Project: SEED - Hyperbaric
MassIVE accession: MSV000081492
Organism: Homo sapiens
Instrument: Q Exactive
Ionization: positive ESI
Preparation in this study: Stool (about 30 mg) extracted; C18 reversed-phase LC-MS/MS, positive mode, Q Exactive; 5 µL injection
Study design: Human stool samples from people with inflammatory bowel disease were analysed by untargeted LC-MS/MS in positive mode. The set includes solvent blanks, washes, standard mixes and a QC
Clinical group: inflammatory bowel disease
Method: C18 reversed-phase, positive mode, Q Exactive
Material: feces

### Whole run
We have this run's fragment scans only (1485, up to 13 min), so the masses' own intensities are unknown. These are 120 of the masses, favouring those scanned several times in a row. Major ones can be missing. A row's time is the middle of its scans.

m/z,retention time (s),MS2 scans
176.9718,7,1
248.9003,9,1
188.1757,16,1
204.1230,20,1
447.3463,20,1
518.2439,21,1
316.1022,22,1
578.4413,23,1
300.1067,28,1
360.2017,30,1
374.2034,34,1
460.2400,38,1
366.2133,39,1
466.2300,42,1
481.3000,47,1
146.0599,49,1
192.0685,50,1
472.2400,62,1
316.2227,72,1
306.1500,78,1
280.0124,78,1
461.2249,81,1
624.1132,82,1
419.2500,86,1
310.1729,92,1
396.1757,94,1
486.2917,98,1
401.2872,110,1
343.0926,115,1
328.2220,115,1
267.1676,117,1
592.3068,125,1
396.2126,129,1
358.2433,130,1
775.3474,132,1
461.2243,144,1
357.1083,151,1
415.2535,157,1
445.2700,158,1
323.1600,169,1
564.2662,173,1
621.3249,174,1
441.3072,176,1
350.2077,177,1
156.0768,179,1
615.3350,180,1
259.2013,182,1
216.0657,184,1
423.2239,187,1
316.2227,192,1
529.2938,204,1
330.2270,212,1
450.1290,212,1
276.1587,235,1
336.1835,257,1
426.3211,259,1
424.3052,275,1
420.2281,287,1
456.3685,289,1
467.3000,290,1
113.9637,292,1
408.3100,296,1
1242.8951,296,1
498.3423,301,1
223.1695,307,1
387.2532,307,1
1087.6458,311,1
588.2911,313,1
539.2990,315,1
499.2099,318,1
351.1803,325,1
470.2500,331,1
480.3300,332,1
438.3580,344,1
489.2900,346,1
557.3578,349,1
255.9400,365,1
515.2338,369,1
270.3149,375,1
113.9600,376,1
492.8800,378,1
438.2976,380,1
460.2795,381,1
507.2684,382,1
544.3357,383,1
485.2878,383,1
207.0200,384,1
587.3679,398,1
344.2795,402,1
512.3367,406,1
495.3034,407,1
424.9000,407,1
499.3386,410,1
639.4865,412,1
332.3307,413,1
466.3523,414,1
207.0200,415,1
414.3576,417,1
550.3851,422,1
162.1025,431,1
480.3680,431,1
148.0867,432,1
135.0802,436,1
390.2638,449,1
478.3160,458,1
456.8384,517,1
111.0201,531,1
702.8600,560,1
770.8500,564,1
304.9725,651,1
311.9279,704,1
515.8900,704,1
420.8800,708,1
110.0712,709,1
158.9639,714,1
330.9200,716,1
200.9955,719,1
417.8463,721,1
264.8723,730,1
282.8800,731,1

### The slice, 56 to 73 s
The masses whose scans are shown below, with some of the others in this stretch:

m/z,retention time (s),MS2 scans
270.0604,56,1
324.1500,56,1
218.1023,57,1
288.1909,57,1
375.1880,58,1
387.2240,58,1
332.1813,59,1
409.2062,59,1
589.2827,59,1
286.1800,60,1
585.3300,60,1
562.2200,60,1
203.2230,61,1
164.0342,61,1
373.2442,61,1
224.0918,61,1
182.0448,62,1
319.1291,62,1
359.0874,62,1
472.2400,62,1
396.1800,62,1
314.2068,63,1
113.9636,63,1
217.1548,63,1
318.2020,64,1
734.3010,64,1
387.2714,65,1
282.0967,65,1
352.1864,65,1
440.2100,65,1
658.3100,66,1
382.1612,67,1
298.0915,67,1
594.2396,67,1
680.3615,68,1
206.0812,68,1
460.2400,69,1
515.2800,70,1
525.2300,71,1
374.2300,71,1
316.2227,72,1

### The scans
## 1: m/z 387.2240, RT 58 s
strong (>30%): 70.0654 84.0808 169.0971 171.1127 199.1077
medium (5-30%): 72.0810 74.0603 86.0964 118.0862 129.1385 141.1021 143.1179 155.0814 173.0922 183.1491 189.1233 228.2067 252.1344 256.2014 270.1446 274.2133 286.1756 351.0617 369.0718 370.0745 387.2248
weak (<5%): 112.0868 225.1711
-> C17H31N4O6+; most likely C17H30N4O6 as [M+H]+. No structure assigned.
Candidates for C17H30N4O6 [M+H]+, with the chance of each:
- CC(NC(=O)C1CCCN1C(=O)C(N)C(C)O)C(=O)NC(C(=O)O)C(C)C (in silico): 0.20
- other: 0.80
Annotated peaks:
- 70.0654 C4H8N+
- 72.0810 C4H10N+
- 74.0603 C3H8NO+
- 84.0808 C5H10N+
- 86.0964 C5H12N+
- 112.0868 C5H10N3+
- 118.0862 C5H12NO2+
- 129.1385 C7H17N2+
- 141.1021 C7H13N2O+
- 143.1179 C7H15N2O+
- 155.0814 C7H11N2O2+
- 169.0971 C8H13N2O2+
- 171.1127 C8H15N2O2+
- 173.0922 C7H13N2O3+
- 183.1491 C10H19N2O+
- 189.1233 C8H17N2O3+
- 199.1077 C9H15N2O3+
- 225.1711 C11H21N4O+
- 228.2067 C12H26N3O+
- 252.1344 C12H18N3O3+
- 256.2014 C13H26N3O2+
- 270.1446 C12H20N3O4+
- 274.2133 C13H28N3O3+
- 286.1756 C13H24N3O4+
- 387.2248 C17H31N4O6+ (precursor)

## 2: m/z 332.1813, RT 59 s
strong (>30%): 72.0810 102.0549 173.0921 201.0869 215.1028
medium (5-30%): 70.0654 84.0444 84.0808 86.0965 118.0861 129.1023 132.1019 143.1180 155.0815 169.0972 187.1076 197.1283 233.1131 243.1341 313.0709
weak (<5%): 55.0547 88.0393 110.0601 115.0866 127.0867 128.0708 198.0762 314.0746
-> C14H26N3O6+; most likely C14H25N3O6 as [M+H]+. No structure assigned.
Annotated peaks:
- 55.0547 C4H7+
- 70.0654 C4H8N+
- 72.0810 C4H10N+
- 84.0444 C4H6NO+
- 84.0808 C5H10N+
- 86.0965 C5H12N+
- 102.0549 C4H8NO2+
- 118.0861 C5H12NO2+
- 127.0867 C6H11N2O+
- 129.1023 C6H13N2O+
- 132.1019 C6H14NO2+
- 143.1180 C7H15N2O+
- 155.0815 C7H11N2O2+
- 169.0972 C8H13N2O2+
- 173.0921 C7H13N2O3+
- 187.1076 C8H15N2O3+
- 197.1283 C10H17N2O2+
- 198.0762 C9H12NO4+
- 201.0869 C8H13N2O4+
- 215.1028 C9H15N2O4+
- 233.1131 C9H17N2O5+
- 243.1341 C11H19N2O4+

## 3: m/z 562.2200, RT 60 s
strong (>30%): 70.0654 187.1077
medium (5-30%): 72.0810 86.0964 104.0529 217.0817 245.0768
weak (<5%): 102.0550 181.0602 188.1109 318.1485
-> C22H36N5O10S+; most likely C22H35N5O10S as [M+H]+. No structure assigned.
Candidates for C22H35N5O10S [M+H]+, with the chance of each:
- CSCCC(NC(=O)C(CCC(=O)O)NC(=O)C(N)CC(=O)O)C(=O)N1CCCC1C(=O)NC(C)C(=O)O (in silico): 0.16
- other: 0.84
Annotated peaks:
- 70.0654 C4H8N+
- 72.0810 C4H10N+
- 86.0964 C5H12N+
- 102.0550 C4H8NO2+
- 104.0529 C4H10NS+
- 181.0602 C8H9N2O3+
- 187.1077 C8H15N2O3+
- 217.0817 C8H13N2O5+
- 245.0768 C9H13N2O6+

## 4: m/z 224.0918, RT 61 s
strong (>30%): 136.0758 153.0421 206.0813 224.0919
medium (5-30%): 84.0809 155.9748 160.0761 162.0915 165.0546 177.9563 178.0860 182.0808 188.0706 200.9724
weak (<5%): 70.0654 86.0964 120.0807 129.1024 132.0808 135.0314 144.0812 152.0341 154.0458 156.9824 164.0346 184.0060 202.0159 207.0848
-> C11H14NO4+; most likely C11H13NO4 as [M+H]+. No structure assigned.
Annotated peaks:
- 70.0654 C4H8N+
- 84.0809 C5H10N+
- 136.0758 C8H10NO+
- 153.0421 C7H7NO3+•
- 160.0761 C10H10NO+
- 162.0915 C10H12NO+
- 165.0546 C9H9O3+
- 178.0860 C10H12NO2+
- 182.0808 C9H12NO3+
- 188.0706 C11H10NO2+
- 206.0813 C11H12NO3+
- 224.0919 C11H14NO4+ (precursor)

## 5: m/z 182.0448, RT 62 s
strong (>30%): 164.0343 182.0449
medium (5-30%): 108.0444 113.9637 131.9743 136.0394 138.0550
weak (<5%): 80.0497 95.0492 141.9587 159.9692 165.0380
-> C8H8NO4+; most likely C8H7NO4 as [M+H]+. No structure assigned.
Candidates for C8H7NO4 [M+H]+, with the chance of each:
- DIBOA, O=C1C(O)Oc2ccccc2N1O: 0.35
- 4-aminophthalic acid, Nc1ccc(C(=O)O)c(C(=O)O)c1: 0.09
- 5-formamido-2-hydroxybenzoic acid, O=CNc1ccc(O)c(C(=O)O)c1: 0.05
- O=C1Nc2ccc(O)cc2OC1O: 0.04
- 3-Aminophthalic acid, Nc1cccc(C(=O)O)c1C(=O)O: 0.04
- other: 0.43
Annotated peaks:
- 108.0444 C6H6NO+
- 136.0394 C7H6NO2+
- 138.0550 C7H8NO2+
- 164.0343 C8H6NO3+
- 182.0449 C8H8NO4+ (precursor)

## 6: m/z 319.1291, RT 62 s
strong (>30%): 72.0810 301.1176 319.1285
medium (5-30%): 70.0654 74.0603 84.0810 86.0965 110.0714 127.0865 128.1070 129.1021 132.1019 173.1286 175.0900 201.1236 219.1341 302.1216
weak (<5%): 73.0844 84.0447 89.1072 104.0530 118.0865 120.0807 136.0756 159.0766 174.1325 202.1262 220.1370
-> Best ion formula, uncertain: C16H19N2O5+. This spectrum alone may not be enough to confirm it.
Annotated peaks:
- 70.0654 C4H8N+
- 72.0810 C4H10N+
- 74.0603 C3H8NO+
- 84.0447 C4H6NO+
- 84.0810 C5H10N+
- 86.0965 C5H12N+
- 89.1072 C4H13N2+
- 118.0865 C5H12NO2+
- 120.0807 C8H10N+
- 127.0865 C6H11N2O+
- 128.1070 C7H14NO+
- 129.1021 C6H13N2O+
- 132.1019 C6H14NO2+
- 136.0756 C8H10NO+
- 159.0766 C6H11N2O3+
- 301.1176 C16H17N2O4+
- 319.1285 C16H19N2O5+ (precursor)

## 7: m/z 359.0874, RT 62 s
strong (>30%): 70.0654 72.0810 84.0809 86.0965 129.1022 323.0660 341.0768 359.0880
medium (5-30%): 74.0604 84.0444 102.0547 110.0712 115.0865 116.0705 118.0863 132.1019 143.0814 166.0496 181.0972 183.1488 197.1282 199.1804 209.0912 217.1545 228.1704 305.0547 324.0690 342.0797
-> Precursor loses H2O to 341.0768, 2 H2O to 323.0660. Ranked ion formulas (unconfirmed): C17H15N2O7+ 0.89. The first would be C17H14N2O7 as [M+H]+. If C17H15N2O7+: fragments: 341.0768 C17H13N2O6+, 323.0660 C17H11N2O5+, 305.0547 C17H9N2O4+, 166.0496 C8H8NO3+, 102.0547 C4H8NO2+, 84.0444 C4H6NO+, 74.0604 C3H8NO+, 70.0654 C4H8N+. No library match.

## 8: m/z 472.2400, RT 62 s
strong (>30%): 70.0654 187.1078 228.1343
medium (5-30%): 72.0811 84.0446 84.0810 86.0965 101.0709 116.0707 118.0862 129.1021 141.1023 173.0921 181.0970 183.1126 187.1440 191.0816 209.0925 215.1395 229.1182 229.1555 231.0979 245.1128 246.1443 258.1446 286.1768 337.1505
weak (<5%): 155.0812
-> C20H34N5O8+; most likely C20H33N5O8 as [M+H]+. No structure assigned.
Candidates for C20H33N5O8 [M+H]+, with the chance of each:
- CC(C)C(NC(=O)C(CCC(N)=O)NC(=O)C1CCCN1C(=O)C(N)CCC(=O)O)C(=O)O (in silico): 0.17
- other: 0.83
Annotated peaks:
- 70.0654 C4H8N+
- 72.0811 C4H10N+
- 84.0446 C4H6NO+
- 84.0810 C5H10N+
- 86.0965 C5H12N+
- 101.0709 C4H9N2O+
- 116.0707 C5H10NO2+
- 118.0862 C5H12NO2+
- 129.1021 C6H13N2O+
- 141.1023 C7H13N2O+
- 173.0921 C7H13N2O3+
- 181.0970 C9H13N2O2+
- 183.1126 C9H15N2O2+
- 187.1078 C8H15N2O3+
- 187.1440 C9H19N2O2+
- 191.0816 C10H11N2O2+
- 209.0925 C10H13N2O3+
- 215.1395 C10H19N2O3+
- 228.1343 C10H18N3O3+
- 229.1182 C10H17N2O4+
- 229.1555 C11H21N2O3+
- 231.0979 C9H15N2O5+
- 245.1128 C10H17N2O5+
- 246.1443 C10H20N3O4+
- 258.1446 C11H20N3O4+
- 286.1768 C13H24N3O4+
- 337.1505 C15H21N4O5+

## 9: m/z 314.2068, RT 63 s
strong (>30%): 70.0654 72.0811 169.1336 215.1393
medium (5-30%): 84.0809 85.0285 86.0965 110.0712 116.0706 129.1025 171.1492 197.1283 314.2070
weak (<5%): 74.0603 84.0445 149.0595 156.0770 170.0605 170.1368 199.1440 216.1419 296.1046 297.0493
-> C15H28N3O4+; most likely C15H27N3O4 as [M+H]+. No structure assigned.
Candidates for C15H27N3O4 [M+H]+, with the chance of each:
- Val-Pro-Val, CC(C)C(N)C(=O)N1CCCC1C(=O)NC(C(=O)O)C(C)C: 0.22
- Pro-Val-Val, CC(C)C(NC(=O)C(NC(=O)C1CCCN1)C(C)C)C(=O)O: 0.08
- Val-Val-Pro, CC(C)C(N)C(=O)NC(C(=O)N1CCCC1C(=O)O)C(C)C: 0.06
- other: 0.64
Annotated peaks:
- 70.0654 C4H8N+
- 72.0811 C4H10N+
- 84.0445 C4H6NO+
- 84.0809 C5H10N+
- 85.0285 C4H5O2+
- 86.0965 C5H12N+
- 110.0712 C5H8N3+
- 116.0706 C5H10NO2+
- 129.1025 C6H13N2O+
- 156.0770 C6H10N3O2+
- 169.1336 C9H17N2O+
- 171.1492 C9H19N2O+
- 197.1283 C10H17N2O2+
- 215.1393 C10H19N2O3+
- 314.2070 C15H28N3O4+ (precursor)

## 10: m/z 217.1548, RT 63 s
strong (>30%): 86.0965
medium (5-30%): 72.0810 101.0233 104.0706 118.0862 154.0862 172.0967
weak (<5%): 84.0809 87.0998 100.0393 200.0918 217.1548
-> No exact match. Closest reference: H-Leu-Ile-OH, CCC(C)C(NC(=O)C(N)CC(C)C)C(=O)O ([M+H]+ 245.1860), shifted by -28.0313 (-C2H4). Ion C10H21N2O3+, neutral C10H20N2O3. Treat the relationship as a lead only.
Annotated peaks:
- 72.0810 C4H10N+
- 84.0809 C5H10N+
- 86.0965 C5H12N+
- 104.0706 C4H10NO2+
- 118.0862 C5H12NO2+
- 217.1548 C10H21N2O3+ (precursor)

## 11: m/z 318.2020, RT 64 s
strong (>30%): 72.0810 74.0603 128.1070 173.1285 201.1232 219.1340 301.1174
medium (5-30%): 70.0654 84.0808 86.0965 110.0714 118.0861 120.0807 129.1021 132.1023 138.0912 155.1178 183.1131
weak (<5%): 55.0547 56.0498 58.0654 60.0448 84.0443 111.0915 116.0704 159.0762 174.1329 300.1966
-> C14H28N3O5+; most likely C14H27N3O5 as [M+H]+. No structure assigned.
Candidates for C14H27N3O5 [M+H]+, with the chance of each:
- Val-Thr-Val, CC(C)C(N)C(=O)NC(C(=O)NC(C(=O)O)C(C)C)C(C)O: 0.49
- other: 0.51
Annotated peaks:
- 55.0547 C4H7+
- 70.0654 C4H8N+
- 72.0810 C4H10N+
- 74.0603 C3H8NO+
- 84.0808 C5H10N+
- 86.0965 C5H12N+
- 110.0714 C5H8N3+
- 118.0861 C5H12NO2+
- 120.0807 C8H10N+
- 128.1070 C7H14NO+
- 129.1021 C6H13N2O+
- 132.1023 C6H14NO2+
- 138.0912 C8H12NO+
- 155.1178 C8H15N2O+
- 173.1285 C8H17N2O2+
- 183.1131 C9H15N2O2+
- 201.1232 C9H17N2O3+
- 219.1340 C9H19N2O4+

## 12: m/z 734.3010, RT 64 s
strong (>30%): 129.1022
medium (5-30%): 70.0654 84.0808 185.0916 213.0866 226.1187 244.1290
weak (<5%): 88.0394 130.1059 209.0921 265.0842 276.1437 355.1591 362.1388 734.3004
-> Ion formula C29H48N7O13S+; adduct and structure open. Class: Polypeptides.
Annotated peaks:
- 70.0654 C4H8N+
- 84.0808 C5H10N+
- 88.0394 C3H6NO2+
- 129.1022 C6H13N2O+
- 185.0916 C8H13N2O3+
- 209.0921 C10H13N2O3+
- 213.0866 C9H13N2O4+
- 226.1187 C10H16N3O3+
- 244.1290 C10H18N3O4+
- 276.1437 C12H22NO6+
- 734.3004 C29H48N7O13S+ (precursor)

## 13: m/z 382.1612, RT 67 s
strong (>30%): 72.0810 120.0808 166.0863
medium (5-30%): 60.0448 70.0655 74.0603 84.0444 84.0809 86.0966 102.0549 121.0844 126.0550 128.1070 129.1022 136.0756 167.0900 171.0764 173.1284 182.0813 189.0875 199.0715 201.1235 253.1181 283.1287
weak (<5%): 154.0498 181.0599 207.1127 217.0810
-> C17H24N3O7+; most likely C17H23N3O7 as [M+H]+. No structure assigned.
Candidates for C17H23N3O7 [M+H]+, with the chance of each:
- Glu-Ser-Phe, NC(CCC(=O)O)C(=O)NC(CO)C(=O)NC(Cc1ccccc1)C(=O)O: 0.47
- other: 0.53
Annotated peaks:
- 60.0448 C2H6NO+
- 70.0655 C4H8N+
- 72.0810 C4H10N+
- 74.0603 C3H8NO+
- 84.0444 C4H6NO+
- 84.0809 C5H10N+
- 86.0966 C5H12N+
- 102.0549 C4H8NO2+
- 120.0808 C8H10N+
- 126.0550 C6H8NO2+
- 128.1070 C7H14NO+
- 129.1022 C6H13N2O+
- 136.0756 C8H10NO+
- 154.0498 C7H8NO3+
- 166.0863 C9H12NO2+
- 171.0764 C7H11N2O3+
- 173.1284 C8H17N2O2+
- 181.0599 C8H9N2O3+
- 182.0813 C9H12NO3+
- 189.0875 C7H13N2O4+
- 199.0715 C8H11N2O4+
- 201.1235 C9H17N2O3+
- 207.1127 C11H15N2O2+
- 217.0810 C8H13N2O5+
- 253.1181 C12H17N2O4+
- 283.1287 C13H19N2O5+

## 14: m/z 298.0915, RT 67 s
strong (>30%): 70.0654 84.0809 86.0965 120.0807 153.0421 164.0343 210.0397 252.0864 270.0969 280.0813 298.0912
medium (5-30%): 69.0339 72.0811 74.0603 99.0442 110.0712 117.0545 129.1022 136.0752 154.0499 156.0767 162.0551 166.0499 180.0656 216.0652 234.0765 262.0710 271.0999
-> Ion formula C13H16NO7+; adduct and structure open.
Annotated peaks:
- 69.0339 C4H5O+
- 70.0654 C4H8N+
- 72.0811 C4H10N+
- 74.0603 C3H8NO+
- 84.0809 C5H10N+
- 86.0965 C5H12N+
- 99.0442 C5H7O2+
- 117.0545 C5H9O3+
- 120.0807 C8H10N+
- 136.0752 C8H10NO+
- 153.0421 C7H7NO3+•
- 154.0499 C7H8NO3+
- 162.0551 C9H8NO2+
- 164.0343 C8H6NO3+
- 166.0499 C8H8NO3+
- 180.0656 C9H10NO3+
- 210.0397 C9H8NO5+
- 216.0652 C12H10NO3+
- 234.0765 C12H12NO4+
- 252.0864 C12H14NO5+
- 262.0710 C13H12NO5+
- 270.0969 C12H16NO6+
- 280.0813 C13H14NO6+
- 298.0912 C13H16NO7+ (precursor)

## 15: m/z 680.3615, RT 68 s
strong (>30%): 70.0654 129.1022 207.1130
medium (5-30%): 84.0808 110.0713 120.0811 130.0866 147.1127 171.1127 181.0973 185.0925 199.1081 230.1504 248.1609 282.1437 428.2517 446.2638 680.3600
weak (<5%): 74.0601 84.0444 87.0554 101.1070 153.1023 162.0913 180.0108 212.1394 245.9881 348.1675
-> C31H50N7O10+; most likely C31H49N7O10 as [M+H]+. No structure assigned.
Candidates for C31H49N7O10 [M+H]+, with the chance of each:
- CC(O)C(NC(=O)C(NC(=O)C1CCCN1C(=O)C(Cc1ccccc1)NC(=O)C(N)CO)C(C)O)C(=O)NC(CCCCN)C(=O)O (in silico): 0.19
- other: 0.81
Annotated peaks:
- 70.0654 C4H8N+
- 84.0444 C4H6NO+
- 84.0808 C5H10N+
- 110.0713 C5H8N3+
- 120.0811 C8H10N+
- 129.1022 C6H13N2O+
- 130.0866 C6H12NO2+
- 147.1127 C6H15N2O2+
- 171.1127 C8H15N2O2+
- 181.0973 C9H13N2O2+
- 185.0925 C8H13N2O3+
- 199.1081 C9H15N2O3+
- 207.1130 C11H15N2O2+
- 212.1394 C10H18N3O2+
- 230.1504 C10H20N3O3+
- 446.2638 C24H36N3O5+
- 680.3600 C31H50N7O10+ (precursor)

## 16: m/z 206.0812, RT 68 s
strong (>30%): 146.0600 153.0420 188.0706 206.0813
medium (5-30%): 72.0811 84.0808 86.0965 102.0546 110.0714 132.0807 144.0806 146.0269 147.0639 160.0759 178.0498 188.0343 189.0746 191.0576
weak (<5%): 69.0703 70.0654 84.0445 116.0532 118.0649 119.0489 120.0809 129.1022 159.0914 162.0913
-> C11H12NO3+; most likely C11H11NO3 as [M+H]+. No structure assigned.
Candidates for C11H11NO3 [M+H]+, with the chance of each:
- Indolelactic acid, O=C(O)C(O)Cc1c[nH]c2ccccc12: 0.16
- 3-(4-acetamidophenyl)prop-2-enoic acid, CC(=O)Nc1ccc(C=CC(=O)O)cc1: 0.04
- other: 0.80
Annotated peaks:
- 70.0654 C4H8N+
- 102.0546 C4H8NO2+
- 120.0809 C8H10N+
- 132.0807 C9H10N+
- 144.0806 C10H10N+
- 146.0600 C9H8NO+
- 153.0420 C7H7NO3+•
- 160.0759 C10H10NO+
- 178.0498 C9H8NO3+
- 188.0706 C11H10NO2+
- 206.0813 C11H12NO3+ (precursor)

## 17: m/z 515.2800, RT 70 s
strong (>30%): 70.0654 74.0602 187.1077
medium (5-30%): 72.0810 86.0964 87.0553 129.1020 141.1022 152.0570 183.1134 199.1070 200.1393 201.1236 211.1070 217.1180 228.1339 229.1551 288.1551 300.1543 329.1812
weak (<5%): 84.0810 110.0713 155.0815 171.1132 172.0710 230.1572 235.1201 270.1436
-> C22H39N6O8+; most likely C22H38N6O8 as [M+H]+. No structure assigned.
Annotated peaks:
- 70.0654 C4H8N+
- 72.0810 C4H10N+
- 74.0602 C3H8NO+
- 86.0964 C5H12N+
- 87.0553 C3H7N2O+
- 129.1020 C6H13N2O+
- 141.1022 C7H13N2O+
- 152.0570 C5H6N5O+
- 183.1134 C9H15N2O2+
- 187.1077 C8H15N2O3+
- 199.1070 C9H15N2O3+
- 200.1393 C9H18N3O2+
- 201.1236 C9H17N2O3+
- 211.1070 C10H15N2O3+
- 217.1180 C9H17N2O4+
- 228.1339 C10H18N3O3+
- 229.1551 C11H21N2O3+
- 288.1551 C12H22N3O5+
- 329.1812 C14H25N4O5+

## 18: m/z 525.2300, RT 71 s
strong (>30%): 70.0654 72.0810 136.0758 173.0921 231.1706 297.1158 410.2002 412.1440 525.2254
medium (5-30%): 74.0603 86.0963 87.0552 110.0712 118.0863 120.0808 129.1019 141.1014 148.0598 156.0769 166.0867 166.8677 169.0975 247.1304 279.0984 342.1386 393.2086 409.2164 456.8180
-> Best ion formula, uncertain: C20H34N6NaO9+. Another ion of the same compound would help confirm this.
Annotated peaks:
- 70.0654 C4H8N+
- 72.0810 C4H10N+
- 74.0603 C3H8NO+
- 86.0963 C5H12N+
- 87.0552 C3H7N2O+
- 110.0712 C5H8N3+
- 118.0863 C5H12NO2+
- 120.0808 C8H10N+
- 129.1019 C6H13N2O+
- 136.0758 C8H10NO+
- 141.1014 C7H13N2O+
- 156.0769 C6H10N3O2+
- 166.0867 C9H12NO2+
- 169.0975 C8H13N2O2+
- 173.0921 C7H13N2O3+
- 231.1706 C11H23N2O3+
- 342.1386 C11H21N5NaO6+
- 410.2002 C16H29N5NaO6+
- 412.1440 C14H23N5NaO8+
- 525.2254 C20H34N6NaO9+ (precursor)

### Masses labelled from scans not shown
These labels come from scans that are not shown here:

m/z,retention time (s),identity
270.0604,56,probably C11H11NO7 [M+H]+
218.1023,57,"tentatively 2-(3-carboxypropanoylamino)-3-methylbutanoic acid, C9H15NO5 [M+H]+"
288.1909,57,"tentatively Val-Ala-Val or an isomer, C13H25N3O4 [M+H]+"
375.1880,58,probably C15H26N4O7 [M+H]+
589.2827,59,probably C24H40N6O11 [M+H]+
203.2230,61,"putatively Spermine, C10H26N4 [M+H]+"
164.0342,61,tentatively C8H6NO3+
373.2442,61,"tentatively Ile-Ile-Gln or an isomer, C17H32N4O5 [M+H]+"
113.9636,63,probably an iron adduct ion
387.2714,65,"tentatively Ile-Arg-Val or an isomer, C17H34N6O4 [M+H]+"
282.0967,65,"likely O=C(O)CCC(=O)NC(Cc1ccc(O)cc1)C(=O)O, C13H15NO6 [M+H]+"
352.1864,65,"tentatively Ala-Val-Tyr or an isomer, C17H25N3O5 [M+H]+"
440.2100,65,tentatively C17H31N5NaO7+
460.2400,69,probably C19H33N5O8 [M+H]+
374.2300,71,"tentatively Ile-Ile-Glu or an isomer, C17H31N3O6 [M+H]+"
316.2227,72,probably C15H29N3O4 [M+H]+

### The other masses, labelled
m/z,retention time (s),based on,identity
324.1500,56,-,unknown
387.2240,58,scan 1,probably C17H30N4O6 [M+H]+
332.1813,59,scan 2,probably C14H25N3O6 [M+H]+
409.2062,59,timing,probably [M+Na]+ of the molecule that gives 387.2240 (C17H30N4O6)
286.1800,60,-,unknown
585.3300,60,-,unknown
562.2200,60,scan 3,probably C22H35N5O10S [M+H]+
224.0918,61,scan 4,probably C11H13NO4 [M+H]+
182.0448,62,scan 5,probably C8H7NO4 [M+H]+
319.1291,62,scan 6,tentatively C16H19N2O5+
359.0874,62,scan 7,unknown
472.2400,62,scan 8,probably C20H33N5O8 [M+H]+
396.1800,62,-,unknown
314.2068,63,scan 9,probably C15H27N3O4 [M+H]+
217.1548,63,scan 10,probably C10H20N2O3 [M+H]+
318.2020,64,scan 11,probably C14H27N3O5 [M+H]+
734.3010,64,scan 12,C29H48N7O13S+
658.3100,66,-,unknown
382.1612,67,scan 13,probably C17H23N3O7 [M+H]+
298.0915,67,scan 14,C13H16NO7+
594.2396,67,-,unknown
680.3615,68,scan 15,probably C31H49N7O10 [M+H]+
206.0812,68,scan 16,probably C11H11NO3 [M+H]+
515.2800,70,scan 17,probably C22H38N6O8 [M+H]+
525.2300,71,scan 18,tentatively C20H34N6NaO9+

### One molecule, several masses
- At 58 s, 2 masses probably come from one molecule, C17H30N4O6: 387.2240 [M+H]+ and 409.2062 [M+Na]+.